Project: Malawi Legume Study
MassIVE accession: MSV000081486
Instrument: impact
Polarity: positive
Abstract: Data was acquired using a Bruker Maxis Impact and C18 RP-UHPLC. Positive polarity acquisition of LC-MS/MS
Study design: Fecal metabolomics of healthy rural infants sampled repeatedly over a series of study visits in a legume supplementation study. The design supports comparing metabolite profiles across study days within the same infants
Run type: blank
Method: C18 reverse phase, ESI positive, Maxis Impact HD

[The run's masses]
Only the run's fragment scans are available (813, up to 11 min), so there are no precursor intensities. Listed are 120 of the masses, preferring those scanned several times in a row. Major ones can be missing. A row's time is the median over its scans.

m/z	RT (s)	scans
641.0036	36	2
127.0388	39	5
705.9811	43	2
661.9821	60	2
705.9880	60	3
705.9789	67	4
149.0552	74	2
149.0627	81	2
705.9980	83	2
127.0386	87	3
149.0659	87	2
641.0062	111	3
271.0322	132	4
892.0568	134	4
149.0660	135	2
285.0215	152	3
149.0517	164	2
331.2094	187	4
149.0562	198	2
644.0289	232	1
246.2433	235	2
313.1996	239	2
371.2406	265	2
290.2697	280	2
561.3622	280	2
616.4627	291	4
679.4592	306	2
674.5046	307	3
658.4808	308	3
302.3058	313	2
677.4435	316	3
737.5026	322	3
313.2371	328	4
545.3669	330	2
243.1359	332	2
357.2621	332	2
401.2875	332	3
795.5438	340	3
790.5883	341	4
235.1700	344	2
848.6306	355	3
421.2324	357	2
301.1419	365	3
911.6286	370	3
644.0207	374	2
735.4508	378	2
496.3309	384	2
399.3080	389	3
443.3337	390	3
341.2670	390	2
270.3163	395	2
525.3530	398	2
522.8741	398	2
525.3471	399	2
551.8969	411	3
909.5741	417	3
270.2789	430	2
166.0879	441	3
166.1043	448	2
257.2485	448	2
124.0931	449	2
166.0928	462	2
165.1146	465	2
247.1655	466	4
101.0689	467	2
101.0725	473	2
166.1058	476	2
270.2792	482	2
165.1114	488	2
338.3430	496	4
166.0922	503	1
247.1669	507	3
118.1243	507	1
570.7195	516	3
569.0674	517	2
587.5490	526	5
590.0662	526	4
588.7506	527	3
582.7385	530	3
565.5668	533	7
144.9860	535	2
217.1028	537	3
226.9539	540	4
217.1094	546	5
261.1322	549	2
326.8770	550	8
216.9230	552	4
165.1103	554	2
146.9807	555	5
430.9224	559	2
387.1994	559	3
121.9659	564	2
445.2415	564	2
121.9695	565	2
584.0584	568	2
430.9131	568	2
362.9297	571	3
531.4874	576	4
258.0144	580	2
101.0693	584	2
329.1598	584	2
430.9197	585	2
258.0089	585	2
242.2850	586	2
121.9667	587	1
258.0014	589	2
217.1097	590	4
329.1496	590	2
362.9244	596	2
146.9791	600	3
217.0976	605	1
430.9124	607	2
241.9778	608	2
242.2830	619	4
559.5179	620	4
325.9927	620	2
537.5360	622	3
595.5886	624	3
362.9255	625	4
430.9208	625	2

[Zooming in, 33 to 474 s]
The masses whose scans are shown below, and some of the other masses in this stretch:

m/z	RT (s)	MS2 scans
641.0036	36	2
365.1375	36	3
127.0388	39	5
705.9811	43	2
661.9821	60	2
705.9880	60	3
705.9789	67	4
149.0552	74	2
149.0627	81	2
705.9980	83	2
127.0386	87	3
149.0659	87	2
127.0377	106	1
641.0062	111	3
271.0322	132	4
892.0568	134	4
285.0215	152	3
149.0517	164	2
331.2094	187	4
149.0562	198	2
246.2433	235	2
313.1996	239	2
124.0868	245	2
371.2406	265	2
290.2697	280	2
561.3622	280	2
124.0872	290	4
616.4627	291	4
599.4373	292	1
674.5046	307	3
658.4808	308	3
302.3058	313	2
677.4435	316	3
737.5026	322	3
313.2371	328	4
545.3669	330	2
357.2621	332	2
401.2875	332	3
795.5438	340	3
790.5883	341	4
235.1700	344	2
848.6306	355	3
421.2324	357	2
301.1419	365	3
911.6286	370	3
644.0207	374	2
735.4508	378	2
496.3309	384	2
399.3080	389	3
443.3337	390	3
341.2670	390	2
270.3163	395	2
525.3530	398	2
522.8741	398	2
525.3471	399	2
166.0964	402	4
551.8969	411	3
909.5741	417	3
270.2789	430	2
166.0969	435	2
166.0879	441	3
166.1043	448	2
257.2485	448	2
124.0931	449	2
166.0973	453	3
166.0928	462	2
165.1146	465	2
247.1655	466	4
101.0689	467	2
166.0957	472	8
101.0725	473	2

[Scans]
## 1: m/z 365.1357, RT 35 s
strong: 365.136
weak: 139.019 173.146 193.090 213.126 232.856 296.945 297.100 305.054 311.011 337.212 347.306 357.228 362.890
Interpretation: Ion formula probably C20H22NaO5+. This ion alone may not settle the call.

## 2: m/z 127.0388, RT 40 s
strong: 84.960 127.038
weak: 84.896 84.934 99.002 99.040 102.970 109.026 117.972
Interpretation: Reads as inorganic or metal-containing ion.

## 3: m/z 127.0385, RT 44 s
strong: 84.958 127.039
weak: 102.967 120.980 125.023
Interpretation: Ion formula probably C6H7O3+. This scan alone may not settle the call.

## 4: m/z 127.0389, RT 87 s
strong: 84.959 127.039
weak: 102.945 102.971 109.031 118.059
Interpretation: Ion formula probably C6H7O3+.

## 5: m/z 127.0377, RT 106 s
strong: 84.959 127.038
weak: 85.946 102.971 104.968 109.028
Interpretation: Reads as inorganic or metal-containing ion. This scan alone may not settle the call.

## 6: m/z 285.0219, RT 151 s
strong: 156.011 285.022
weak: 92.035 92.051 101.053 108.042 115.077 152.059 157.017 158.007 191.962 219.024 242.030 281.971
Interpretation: [M+H]+ of C10H9ClN4O2S; best candidate, uncertain: Sulfachloropyridazine, Nc1ccc(S(=O)(=O)Nc2ccc(Cl)nn2)cc1. This scan alone may not settle the call.
Peak assignments:
156.011 C6H6NO2S+ (loss of C4H4ClN3)
219.024 C10H7N2O2S+ (loss of H3ClN2)
285.022 precursor
Possible structures for C10H9ClN4O2S [M+H]+ (probability):
Sulfachloropyridazine, Nc1ccc(S(=O)(=O)Nc2ccc(Cl)nn2)cc1, p=0.52
Sulfaclozine, Nc1ccc(S(=O)(=O)Nc2cncc(Cl)n2)cc1, p=0.34
sulfachlorpyrazine, Nc1ccc(S(=O)(=O)Nc2cnc(Cl)cn2)cc1, p=0.03
not listed, p=0.11

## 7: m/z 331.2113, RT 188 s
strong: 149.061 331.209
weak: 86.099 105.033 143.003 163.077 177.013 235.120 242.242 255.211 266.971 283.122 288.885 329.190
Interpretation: Candidate ion formulas, none certain: C17H31O6+ 0.10.

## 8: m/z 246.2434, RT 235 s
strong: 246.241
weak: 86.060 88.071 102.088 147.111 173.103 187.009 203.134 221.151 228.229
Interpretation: Ion formula probably C14H32NO2+.

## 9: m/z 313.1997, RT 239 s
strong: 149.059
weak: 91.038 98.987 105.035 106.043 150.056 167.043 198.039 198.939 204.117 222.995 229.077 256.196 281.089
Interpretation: Ion formula probably C17H29O5+. This scan alone may not settle the call.
Peak assignments:
105.035 C7H5O+
149.059 C9H9O2+
Possible structures for C17H28O5 [M+H]+ (probability):
Arteether, CCOC1OC2OC3(C)CCC4C(C)CCC(C1C)C24OO3, p=0.18
7-O-methylkoninginin D, CCCCCCC(O)C1CC(OC)C2=C(O1)C(O)CCC2=O, p=0.03
not listed, p=0.79

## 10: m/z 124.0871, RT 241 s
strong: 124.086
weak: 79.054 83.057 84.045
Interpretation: The ion is C6H10N3+.

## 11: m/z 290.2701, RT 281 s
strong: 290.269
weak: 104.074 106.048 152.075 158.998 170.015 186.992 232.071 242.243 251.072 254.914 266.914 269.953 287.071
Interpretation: Ion formula probably C16H36NO3+. This scan alone may not settle the call.

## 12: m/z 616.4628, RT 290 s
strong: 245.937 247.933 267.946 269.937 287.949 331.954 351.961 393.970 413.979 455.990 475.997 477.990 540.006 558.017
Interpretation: The ion is C30H66NO11+. This scan alone may not settle the call. Much of the strong signal is not assigned to this ion.

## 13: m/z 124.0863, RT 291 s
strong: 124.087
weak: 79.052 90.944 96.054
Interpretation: The ion is C6H10N3+. This scan alone may not settle the call.

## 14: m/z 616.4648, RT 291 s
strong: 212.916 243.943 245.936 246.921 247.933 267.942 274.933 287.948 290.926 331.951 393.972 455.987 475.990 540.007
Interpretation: Ion formula probably C30H66NO11+. This scan alone may not settle the call. Much of the strong signal is not assigned to this ion.

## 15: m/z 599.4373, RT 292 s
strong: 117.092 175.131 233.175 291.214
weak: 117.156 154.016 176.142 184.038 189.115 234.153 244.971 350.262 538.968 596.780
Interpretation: [M+H]+ of C30H62O11; best candidate, uncertain: PPG (10), CC(O)COC(C)COC(C)COC(C)COC(C)COC(C)COC(C)COC(C)COC(C)COC(C)CO.

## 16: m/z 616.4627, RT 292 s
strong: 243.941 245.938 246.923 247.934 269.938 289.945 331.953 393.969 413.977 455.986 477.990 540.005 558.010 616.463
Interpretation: Appears at about the same time as scan 15, and the two masses fit one molecule, C30H62O11, as [M+H]+ there and [M+NH4]+ here. That would make the ion C30H66NO11+.

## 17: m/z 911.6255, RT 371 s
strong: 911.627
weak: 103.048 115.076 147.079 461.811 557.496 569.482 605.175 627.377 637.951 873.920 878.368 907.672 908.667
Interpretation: The ion is C45H92NaO16+. This ion alone may not settle the call.

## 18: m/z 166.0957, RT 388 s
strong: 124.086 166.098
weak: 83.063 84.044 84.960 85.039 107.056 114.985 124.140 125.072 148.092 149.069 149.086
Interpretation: Candidate ion formulas, none certain: C6H13N3NaO+ 0.11. Losses from the precursor: C2H2O to 124.086.

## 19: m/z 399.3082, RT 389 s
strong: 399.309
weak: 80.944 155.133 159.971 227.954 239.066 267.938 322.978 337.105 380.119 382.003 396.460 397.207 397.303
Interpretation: Ion formula probably C21H44NaO5+. This ion alone may not settle the call.

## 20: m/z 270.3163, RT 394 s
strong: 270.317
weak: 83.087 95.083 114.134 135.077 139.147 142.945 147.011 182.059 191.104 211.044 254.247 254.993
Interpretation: Ion formula probably C18H40N+.

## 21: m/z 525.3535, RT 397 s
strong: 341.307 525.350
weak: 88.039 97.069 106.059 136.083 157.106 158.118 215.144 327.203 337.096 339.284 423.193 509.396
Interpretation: By mass alone: 158.118 C8H16NO2+, 88.039 C3H6NO2+.

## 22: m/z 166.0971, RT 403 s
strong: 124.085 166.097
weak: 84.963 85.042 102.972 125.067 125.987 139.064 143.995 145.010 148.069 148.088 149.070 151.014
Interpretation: Ion formula probably C8H12N3O+.

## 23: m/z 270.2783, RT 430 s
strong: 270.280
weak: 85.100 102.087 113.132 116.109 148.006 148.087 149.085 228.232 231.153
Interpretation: Ion formula probably C17H36NO+.

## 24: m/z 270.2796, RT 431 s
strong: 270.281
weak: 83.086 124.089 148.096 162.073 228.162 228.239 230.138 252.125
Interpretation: Ion formula probably C17H36NO+. This scan alone may not settle the call.

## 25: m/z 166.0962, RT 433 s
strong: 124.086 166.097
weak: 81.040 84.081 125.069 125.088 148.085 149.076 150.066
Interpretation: Losses from the precursor: C2H2O to 124.086. By mass alone: 84.081 C5H10N+.

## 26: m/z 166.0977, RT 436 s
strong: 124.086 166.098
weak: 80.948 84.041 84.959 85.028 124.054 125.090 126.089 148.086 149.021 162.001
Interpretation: Ion formula probably C8H12N3O+. This scan alone may not settle the call.
Peak assignments:
124.086 C6H10N3+ (loss of C2H2O)
148.086 C8H10N3+ (loss of H2O)
166.098 precursor
Possible structures for C8H11N3O [M+H]+ (probability):
N-(4,6-dimethylpyrimidin-2-yl)acetamide, CC(=O)Nc1nc(C)cc(C)n1, p=0.20
not listed, p=0.80

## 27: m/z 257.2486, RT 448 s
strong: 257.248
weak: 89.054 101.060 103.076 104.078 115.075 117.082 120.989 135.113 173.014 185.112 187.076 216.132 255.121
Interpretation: The ion is C16H33O2+. This scan alone may not settle the call.

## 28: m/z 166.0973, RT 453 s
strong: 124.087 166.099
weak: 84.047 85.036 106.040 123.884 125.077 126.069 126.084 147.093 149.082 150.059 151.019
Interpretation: Ion C8H12N3O+, likely [M+H]+ of C8H11N3O; structure open. This scan alone may not settle the call.
Peak assignments:
124.087 C6H10N3+ (loss of C2H2O)
166.099 precursor
Possible structures for C8H11N3O [M+H]+ (probability):
N-(2,5-dimethylpyrimidin-4-yl)acetamide, CC(=O)Nc1nc(C)ncc1C (in silico), p=0.05
N-(2,6-dimethylpyrimidin-4-yl)acetamide, CC(=O)Nc1cc(C)nc(C)n1 (in silico), p=0.04
N-(4,6-dimethylpyrimidin-2-yl)acetamide, CC(=O)Nc1nc(C)cc(C)n1, p=0.04
not listed, p=0.87

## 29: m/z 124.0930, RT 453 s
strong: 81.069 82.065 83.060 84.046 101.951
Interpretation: Unknown.

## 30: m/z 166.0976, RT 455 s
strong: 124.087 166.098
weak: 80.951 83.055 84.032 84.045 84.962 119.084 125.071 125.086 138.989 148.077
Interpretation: Ion C8H12N3O+, likely [M+H]+ of C8H11N3O; structure open. This scan alone may not settle the call.
Peak assignments:
84.045 C4H6NO+ (loss of C4H6N2)
124.087 C6H10N3+ (loss of C2H2O)
125.071 C6H9N2O+ (loss of C2H3N)
166.098 precursor

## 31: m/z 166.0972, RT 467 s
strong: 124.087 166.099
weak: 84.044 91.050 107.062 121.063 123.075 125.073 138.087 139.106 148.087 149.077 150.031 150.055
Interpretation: Ion C8H12N3O+, likely [M+H]+ of C8H11N3O; structure open. Class: Organonitrogen compounds. This scan alone may not settle the call.
Peak assignments:
84.044 C4H6NO+ (loss of C4H6N2)
124.087 C6H10N3+ (loss of C2H2O)
166.099 precursor

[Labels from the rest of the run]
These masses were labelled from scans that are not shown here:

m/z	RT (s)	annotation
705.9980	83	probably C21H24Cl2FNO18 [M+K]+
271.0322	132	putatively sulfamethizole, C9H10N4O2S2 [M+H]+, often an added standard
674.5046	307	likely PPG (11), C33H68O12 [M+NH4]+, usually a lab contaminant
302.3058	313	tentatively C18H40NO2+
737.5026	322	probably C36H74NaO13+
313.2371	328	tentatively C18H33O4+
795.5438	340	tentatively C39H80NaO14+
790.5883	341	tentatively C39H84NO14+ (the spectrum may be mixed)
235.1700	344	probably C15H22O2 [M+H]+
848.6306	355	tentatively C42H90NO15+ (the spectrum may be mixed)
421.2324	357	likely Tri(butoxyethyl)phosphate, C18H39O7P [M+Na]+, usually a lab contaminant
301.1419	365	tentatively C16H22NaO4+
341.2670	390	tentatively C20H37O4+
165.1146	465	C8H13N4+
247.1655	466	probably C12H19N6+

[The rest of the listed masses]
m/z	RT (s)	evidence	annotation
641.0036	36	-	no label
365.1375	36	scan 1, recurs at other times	tentatively C20H22NaO5+ (perhaps background, or a peak's tail)
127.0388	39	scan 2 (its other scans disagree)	probably an inorganic or metal-containing ion
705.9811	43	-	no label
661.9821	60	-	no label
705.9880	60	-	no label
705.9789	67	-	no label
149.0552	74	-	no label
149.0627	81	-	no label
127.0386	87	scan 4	tentatively C6H7O3+
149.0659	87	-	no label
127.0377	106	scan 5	probably an inorganic or metal-containing ion
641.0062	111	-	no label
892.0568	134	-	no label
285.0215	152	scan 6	tentatively Sulfachloropyridazine, C10H9ClN4O2S [M+H]+, often an added standard
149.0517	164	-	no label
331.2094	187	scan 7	no label
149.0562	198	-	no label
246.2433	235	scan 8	tentatively C14H32NO2+
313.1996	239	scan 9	tentatively C17H29O5+
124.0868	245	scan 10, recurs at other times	probably C6H10N3+ (perhaps background, or a peak's tail)
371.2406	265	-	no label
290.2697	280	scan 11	tentatively C16H36NO3+
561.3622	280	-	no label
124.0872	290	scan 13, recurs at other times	probably C6H10N3+ (perhaps background, or a peak's tail)
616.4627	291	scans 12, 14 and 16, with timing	probably [M+NH4]+ of the molecule that gives 599.4373 (tentatively PPG (10)), usually a lab contaminant
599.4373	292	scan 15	tentatively PPG (10), C30H62O11 [M+H]+, usually a lab contaminant
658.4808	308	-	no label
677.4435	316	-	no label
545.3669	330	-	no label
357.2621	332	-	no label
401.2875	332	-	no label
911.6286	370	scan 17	probably C45H92NaO16+
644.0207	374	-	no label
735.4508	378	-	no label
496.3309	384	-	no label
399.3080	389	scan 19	tentatively C21H44NaO5+
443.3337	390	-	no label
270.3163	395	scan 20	tentatively C18H40N+
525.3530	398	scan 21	no label
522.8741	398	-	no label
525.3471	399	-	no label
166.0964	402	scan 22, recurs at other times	tentatively C8H12N3O+ (perhaps background, or a peak's tail)
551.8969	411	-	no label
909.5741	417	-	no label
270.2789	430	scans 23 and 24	tentatively C17H36NO+
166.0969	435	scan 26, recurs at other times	tentatively C8H12N3O+ (perhaps background, or a peak's tail)
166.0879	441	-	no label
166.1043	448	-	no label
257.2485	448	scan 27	probably C16H33O2+
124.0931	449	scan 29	no label
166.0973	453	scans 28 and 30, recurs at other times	probably C8H11N3O [M+H]+ (perhaps background, or a peak's tail)
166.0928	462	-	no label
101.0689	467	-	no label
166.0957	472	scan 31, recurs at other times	probably C8H11N3O [M+H]+ (perhaps background, or a peak's tail)
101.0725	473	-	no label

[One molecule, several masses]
- At 292 s, 2 masses probably come from one molecule, tentatively PPG (10) (C30H62O11), usually a lab contaminant: 599.4373 [M+H]+ and 616.4627 [M+NH4]+.